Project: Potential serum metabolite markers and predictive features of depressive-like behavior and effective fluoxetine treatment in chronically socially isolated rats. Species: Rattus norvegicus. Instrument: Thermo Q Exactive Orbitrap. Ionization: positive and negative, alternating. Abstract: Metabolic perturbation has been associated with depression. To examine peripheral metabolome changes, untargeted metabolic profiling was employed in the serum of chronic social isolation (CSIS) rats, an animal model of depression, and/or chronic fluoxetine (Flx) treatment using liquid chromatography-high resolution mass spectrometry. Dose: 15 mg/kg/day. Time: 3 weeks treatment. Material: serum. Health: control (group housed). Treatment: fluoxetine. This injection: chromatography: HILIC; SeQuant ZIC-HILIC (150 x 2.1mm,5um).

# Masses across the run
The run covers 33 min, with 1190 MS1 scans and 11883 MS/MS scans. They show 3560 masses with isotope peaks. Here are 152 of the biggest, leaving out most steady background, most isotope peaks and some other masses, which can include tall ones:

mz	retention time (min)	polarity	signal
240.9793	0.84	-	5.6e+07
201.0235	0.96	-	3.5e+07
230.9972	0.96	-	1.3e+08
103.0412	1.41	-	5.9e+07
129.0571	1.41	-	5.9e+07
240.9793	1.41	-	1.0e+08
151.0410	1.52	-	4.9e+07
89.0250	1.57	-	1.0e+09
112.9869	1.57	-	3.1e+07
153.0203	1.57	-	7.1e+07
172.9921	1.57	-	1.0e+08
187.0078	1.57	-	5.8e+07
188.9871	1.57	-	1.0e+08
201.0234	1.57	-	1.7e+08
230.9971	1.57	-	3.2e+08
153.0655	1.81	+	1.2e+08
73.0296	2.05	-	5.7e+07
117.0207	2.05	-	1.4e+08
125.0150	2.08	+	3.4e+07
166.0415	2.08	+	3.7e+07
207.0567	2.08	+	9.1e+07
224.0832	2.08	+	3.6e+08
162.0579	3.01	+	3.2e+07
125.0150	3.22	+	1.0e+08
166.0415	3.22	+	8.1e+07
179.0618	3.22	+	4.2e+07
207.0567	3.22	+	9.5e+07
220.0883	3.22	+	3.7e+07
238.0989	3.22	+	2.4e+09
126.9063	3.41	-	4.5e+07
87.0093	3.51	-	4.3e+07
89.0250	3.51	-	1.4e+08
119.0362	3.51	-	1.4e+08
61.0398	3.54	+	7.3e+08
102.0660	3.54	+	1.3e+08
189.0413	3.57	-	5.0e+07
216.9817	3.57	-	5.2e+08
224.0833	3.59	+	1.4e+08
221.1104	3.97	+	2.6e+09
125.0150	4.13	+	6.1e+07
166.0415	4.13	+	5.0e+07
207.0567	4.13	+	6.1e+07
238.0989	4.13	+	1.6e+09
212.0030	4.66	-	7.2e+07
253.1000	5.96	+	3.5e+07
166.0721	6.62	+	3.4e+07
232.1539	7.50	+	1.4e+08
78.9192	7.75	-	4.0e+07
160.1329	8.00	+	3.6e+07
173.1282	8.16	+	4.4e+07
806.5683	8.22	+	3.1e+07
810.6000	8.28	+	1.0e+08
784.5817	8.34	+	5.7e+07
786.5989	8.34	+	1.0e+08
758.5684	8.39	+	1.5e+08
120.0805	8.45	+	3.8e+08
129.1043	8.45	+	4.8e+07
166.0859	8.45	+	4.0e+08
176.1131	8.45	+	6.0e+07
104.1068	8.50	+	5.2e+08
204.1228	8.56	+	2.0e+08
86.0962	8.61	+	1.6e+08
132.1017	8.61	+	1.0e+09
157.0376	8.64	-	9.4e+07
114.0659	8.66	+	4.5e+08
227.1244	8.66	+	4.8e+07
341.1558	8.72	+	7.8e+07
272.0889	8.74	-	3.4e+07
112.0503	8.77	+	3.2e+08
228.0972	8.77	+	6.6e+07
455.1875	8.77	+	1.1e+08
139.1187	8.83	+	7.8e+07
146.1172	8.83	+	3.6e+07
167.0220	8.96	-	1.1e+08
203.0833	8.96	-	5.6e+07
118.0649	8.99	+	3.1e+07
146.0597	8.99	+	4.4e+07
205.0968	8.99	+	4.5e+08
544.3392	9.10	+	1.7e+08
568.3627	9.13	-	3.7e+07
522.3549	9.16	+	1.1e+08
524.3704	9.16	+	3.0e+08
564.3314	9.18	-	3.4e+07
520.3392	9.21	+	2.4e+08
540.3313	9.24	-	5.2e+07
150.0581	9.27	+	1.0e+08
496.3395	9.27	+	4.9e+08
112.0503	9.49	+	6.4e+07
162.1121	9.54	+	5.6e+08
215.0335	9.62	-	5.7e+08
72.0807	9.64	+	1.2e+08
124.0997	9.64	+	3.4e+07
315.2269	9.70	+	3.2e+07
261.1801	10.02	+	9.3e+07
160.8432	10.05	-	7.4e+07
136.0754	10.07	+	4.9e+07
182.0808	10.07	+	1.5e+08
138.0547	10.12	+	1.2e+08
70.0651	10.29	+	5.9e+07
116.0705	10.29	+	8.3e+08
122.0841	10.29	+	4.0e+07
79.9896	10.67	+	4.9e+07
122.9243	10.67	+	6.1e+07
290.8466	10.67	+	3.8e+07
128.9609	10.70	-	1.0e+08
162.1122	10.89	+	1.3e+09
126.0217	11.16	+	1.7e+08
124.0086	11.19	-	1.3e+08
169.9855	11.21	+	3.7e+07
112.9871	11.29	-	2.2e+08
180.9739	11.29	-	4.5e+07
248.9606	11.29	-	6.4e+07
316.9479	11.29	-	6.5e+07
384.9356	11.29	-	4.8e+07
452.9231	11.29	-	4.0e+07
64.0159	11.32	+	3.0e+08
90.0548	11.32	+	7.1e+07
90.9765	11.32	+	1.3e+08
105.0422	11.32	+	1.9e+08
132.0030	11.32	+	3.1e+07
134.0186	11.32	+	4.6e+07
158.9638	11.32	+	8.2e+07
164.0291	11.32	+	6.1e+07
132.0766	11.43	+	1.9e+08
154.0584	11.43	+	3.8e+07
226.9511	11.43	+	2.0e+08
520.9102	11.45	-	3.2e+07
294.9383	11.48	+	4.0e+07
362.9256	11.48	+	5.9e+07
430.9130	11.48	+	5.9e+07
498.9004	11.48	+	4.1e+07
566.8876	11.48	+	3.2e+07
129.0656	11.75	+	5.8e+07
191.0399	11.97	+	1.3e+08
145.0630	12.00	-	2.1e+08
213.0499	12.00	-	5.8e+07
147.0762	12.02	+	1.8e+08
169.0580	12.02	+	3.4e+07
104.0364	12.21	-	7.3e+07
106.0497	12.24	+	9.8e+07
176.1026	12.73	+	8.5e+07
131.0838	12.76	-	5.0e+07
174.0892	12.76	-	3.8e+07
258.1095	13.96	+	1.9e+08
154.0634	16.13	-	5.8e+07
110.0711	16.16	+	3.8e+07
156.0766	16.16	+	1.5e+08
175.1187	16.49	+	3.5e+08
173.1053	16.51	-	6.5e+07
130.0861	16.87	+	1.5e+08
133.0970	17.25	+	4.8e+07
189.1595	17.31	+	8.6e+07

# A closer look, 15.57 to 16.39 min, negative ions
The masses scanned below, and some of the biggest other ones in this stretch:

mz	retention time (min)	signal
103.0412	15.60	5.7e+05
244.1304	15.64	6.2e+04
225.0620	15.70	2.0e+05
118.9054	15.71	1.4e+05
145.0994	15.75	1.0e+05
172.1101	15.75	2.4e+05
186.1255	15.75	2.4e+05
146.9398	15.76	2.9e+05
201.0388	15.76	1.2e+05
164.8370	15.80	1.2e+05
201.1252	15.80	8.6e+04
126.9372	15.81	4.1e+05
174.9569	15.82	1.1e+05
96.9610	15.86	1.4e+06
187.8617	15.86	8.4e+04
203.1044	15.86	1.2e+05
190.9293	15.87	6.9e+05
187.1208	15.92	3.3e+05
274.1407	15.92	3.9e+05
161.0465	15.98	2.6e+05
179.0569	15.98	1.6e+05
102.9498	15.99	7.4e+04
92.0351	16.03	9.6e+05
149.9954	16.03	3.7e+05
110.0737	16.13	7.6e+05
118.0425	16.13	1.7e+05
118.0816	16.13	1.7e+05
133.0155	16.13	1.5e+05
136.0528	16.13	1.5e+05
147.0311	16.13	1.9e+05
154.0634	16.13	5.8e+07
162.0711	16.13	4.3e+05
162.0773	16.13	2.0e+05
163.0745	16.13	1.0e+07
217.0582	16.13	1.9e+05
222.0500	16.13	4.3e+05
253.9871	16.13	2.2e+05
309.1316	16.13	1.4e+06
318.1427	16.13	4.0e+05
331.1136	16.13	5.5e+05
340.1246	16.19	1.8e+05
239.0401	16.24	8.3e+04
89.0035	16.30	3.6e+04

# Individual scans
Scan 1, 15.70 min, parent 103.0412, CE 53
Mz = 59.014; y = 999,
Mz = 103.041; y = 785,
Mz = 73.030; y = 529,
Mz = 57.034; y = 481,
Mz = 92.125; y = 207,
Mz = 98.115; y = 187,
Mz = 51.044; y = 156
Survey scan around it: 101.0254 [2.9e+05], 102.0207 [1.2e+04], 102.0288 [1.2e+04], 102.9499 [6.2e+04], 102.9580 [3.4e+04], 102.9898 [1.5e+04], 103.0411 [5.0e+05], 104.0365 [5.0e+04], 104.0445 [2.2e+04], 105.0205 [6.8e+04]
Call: No formula scored well. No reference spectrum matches.

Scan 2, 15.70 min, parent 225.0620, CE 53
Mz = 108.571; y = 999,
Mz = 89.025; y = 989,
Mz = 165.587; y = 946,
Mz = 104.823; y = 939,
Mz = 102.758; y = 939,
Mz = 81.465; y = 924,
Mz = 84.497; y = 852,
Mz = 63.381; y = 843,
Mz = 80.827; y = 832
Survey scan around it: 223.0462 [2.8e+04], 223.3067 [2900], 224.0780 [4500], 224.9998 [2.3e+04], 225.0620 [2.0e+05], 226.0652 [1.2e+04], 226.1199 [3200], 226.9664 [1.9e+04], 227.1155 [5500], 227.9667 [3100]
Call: Ion formula probably C8H9N4O4-. This ion alone may not settle the call. Some main peaks are unassigned, so the spectrum may be mixed.

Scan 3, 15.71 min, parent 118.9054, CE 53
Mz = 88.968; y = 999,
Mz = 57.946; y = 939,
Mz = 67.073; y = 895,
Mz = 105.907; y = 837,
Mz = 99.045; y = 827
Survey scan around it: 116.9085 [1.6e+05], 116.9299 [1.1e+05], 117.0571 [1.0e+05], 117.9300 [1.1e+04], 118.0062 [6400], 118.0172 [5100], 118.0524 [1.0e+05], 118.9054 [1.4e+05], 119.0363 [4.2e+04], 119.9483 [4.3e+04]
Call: Reads as inorganic or metal-containing ion.

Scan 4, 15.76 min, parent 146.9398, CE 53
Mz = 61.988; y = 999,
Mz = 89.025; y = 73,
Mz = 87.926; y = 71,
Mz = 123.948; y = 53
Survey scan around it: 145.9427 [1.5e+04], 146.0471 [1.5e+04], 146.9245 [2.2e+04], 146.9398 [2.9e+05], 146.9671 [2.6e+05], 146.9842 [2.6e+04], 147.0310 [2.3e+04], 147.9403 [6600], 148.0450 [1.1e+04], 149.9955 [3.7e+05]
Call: Reads as inorganic or metal-containing ion. This scan alone may not settle the call. The spectrum may be mixed.

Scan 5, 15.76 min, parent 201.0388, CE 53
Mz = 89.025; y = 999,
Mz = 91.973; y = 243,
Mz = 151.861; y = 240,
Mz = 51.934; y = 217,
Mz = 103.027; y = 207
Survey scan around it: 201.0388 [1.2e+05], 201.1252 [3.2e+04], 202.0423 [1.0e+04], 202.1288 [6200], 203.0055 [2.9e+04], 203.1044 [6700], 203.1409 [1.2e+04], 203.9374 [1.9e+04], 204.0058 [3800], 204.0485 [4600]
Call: Ion formula probably C7H6N4NaO2-. This ion alone may not settle the call.

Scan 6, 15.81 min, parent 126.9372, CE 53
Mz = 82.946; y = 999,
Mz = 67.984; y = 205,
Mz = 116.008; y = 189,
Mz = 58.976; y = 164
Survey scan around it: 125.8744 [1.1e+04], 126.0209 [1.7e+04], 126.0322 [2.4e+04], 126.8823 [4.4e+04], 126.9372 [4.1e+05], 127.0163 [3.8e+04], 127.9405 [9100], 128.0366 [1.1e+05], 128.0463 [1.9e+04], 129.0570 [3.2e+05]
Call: Reads as inorganic or metal-containing ion.

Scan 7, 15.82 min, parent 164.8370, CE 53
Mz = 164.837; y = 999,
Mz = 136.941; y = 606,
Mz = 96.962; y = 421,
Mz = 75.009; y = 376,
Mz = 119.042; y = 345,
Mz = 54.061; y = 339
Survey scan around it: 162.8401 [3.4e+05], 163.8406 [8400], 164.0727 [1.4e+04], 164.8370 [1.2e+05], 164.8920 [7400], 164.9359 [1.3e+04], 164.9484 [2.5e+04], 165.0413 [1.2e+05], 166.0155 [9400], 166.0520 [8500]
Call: Reads as inorganic or metal-containing ion. This scan alone may not settle the call. The spectrum may be mixed.

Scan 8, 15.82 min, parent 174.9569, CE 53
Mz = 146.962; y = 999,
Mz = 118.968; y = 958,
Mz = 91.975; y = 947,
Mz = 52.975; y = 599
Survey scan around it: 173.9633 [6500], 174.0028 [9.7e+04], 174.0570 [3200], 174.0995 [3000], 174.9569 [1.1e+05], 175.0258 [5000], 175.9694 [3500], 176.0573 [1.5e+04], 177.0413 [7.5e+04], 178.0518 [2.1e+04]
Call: Reads as inorganic or metal-containing ion.

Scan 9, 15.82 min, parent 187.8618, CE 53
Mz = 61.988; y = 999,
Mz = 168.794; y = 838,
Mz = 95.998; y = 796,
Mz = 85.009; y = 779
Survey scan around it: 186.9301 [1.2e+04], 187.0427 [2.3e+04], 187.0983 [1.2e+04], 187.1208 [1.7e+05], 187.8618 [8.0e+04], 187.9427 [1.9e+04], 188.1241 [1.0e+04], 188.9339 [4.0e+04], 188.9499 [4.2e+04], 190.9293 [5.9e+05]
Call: Reads as inorganic or metal-containing ion. This scan alone may not settle the call.

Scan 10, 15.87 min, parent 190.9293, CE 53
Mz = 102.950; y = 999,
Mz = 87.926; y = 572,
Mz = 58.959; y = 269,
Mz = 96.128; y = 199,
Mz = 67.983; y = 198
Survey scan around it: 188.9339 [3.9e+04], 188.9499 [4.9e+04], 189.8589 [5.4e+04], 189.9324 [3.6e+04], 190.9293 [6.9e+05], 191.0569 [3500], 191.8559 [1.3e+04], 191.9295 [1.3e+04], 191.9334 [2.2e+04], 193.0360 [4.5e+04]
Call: Reads as inorganic or metal-containing ion. This scan alone may not settle the call.

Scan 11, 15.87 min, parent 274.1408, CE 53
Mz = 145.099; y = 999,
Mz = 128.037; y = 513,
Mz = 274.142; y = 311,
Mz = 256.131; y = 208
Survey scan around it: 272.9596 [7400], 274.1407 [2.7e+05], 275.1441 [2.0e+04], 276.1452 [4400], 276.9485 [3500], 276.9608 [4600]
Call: Ion formula probably C11H20N3O5-. Likely class: Carboxylic acids and derivatives.
Fragment ions:
  128.037 C5H6NO3-
  145.099 C6H13N2O2-
  256.131 C11H18N3O4-
  274.142 precursor

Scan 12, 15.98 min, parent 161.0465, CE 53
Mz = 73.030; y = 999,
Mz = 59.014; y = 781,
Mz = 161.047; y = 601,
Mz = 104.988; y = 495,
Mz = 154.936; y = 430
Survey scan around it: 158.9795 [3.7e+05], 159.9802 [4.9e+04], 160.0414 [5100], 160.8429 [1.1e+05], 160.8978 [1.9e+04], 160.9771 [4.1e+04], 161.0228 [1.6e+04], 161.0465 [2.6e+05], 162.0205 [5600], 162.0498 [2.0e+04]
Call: Ion formula probably C7H5N4O-. This ion alone may not settle the call.

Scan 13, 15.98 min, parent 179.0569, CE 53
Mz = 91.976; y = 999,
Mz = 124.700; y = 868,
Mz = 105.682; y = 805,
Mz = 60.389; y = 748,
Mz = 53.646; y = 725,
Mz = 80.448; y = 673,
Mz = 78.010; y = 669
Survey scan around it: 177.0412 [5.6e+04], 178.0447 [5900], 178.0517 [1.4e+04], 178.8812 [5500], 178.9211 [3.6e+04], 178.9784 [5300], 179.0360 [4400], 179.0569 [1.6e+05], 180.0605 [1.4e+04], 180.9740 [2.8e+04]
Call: Ion formula probably C7H7N4O2-. This scan alone may not settle the call. Some main peaks are unassigned, so the spectrum may be mixed.

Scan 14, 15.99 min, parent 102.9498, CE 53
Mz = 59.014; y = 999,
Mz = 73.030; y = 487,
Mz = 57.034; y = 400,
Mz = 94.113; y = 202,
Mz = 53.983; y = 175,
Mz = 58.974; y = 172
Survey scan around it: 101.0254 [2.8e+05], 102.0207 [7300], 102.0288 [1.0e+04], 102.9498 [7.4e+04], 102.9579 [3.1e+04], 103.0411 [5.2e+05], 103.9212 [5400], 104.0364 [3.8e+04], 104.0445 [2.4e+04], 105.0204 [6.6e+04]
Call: No formula scored well. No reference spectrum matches. The spectrum may be mixed.

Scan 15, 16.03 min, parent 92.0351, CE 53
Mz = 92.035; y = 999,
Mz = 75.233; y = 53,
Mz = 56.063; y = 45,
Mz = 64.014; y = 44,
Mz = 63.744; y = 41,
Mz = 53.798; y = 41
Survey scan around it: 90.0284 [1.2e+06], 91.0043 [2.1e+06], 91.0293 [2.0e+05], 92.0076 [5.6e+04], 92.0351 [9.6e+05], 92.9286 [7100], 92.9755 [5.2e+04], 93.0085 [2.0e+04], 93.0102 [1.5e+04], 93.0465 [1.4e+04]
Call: Ion formula probably C2H6NO3-. This scan alone may not settle the call.

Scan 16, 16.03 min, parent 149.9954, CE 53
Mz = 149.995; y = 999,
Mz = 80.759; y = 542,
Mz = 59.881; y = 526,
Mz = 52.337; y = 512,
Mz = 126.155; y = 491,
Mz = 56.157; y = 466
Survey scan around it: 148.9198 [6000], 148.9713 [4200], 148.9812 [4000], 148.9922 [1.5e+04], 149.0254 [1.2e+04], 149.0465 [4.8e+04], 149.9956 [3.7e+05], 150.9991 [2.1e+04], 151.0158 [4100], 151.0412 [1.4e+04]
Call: Reads as inorganic or metal-containing ion. This scan alone may not settle the call.

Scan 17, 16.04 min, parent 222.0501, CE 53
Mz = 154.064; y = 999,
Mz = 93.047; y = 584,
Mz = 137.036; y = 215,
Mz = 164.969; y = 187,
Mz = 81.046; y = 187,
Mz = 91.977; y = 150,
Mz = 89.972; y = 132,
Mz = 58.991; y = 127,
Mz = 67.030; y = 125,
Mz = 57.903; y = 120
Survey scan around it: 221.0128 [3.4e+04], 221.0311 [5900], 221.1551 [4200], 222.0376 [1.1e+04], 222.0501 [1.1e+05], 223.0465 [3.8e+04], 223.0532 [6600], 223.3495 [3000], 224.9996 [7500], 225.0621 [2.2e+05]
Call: No formula scored well. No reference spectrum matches.

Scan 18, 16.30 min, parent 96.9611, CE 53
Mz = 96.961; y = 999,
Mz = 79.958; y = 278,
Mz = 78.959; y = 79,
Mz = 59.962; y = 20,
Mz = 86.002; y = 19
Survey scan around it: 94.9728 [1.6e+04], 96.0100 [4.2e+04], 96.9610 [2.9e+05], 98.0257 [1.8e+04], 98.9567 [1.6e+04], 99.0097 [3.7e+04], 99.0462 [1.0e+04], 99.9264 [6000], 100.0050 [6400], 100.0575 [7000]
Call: Reads as inorganic or metal-containing ion.

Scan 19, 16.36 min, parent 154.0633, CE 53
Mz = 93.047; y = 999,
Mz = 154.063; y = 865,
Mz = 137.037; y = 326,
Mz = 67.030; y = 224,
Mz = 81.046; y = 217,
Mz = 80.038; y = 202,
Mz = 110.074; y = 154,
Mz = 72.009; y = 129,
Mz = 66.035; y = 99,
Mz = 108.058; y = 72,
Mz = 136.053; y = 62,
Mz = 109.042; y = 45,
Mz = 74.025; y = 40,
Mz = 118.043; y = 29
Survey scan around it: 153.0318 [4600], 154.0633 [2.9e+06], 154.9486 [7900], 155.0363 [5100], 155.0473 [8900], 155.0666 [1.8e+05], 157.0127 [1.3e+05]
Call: Precursor loses NH3 to 137.037, CO2 to 110.074. No formula scored well. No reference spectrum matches.

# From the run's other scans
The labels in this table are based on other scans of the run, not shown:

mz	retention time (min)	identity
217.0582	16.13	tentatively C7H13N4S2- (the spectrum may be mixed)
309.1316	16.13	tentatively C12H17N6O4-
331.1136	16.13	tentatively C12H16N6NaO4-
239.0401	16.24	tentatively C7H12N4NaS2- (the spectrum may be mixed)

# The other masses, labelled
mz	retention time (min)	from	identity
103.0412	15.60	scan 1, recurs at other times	no label (perhaps background, or a peak's tail)
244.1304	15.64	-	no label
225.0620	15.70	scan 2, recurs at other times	tentatively C8H9N4O4- (the spectrum may be mixed) (perhaps background, or a peak's tail)
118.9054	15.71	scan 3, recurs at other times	probably an inorganic or metal-containing ion (perhaps background, or a peak's tail)
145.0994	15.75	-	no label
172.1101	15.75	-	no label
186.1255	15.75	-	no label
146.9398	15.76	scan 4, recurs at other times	probably an inorganic or metal-containing ion (perhaps background, or a peak's tail)
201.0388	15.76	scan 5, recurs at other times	tentatively C7H6N4NaO2- (perhaps background, or a peak's tail)
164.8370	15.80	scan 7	probably an inorganic or metal-containing ion
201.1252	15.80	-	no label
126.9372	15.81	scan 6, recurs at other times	probably an inorganic or metal-containing ion (perhaps background, or a peak's tail)
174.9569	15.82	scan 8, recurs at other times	probably an inorganic or metal-containing ion (perhaps background, or a peak's tail)
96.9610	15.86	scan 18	probably an inorganic or metal-containing ion
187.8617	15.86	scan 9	probably an inorganic or metal-containing ion
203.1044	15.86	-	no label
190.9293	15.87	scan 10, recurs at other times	probably an inorganic or metal-containing ion (perhaps background, or a peak's tail)
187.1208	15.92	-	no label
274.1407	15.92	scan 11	tentatively C11H20N3O5-
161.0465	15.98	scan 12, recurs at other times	tentatively C7H5N4O- (perhaps background, or a peak's tail)
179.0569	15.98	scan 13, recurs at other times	tentatively C7H7N4O2- (the spectrum may be mixed) (perhaps background, or a peak's tail)
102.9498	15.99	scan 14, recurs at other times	no label (perhaps background, or a peak's tail)
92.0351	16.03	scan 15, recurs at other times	tentatively C2H6NO3- (perhaps background, or a peak's tail)
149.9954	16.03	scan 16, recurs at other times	probably an inorganic or metal-containing ion (perhaps background, or a peak's tail)
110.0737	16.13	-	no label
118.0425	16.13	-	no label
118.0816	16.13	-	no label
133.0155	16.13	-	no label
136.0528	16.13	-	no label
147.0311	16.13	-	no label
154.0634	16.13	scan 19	no label
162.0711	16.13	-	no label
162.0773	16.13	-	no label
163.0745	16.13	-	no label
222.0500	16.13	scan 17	no label
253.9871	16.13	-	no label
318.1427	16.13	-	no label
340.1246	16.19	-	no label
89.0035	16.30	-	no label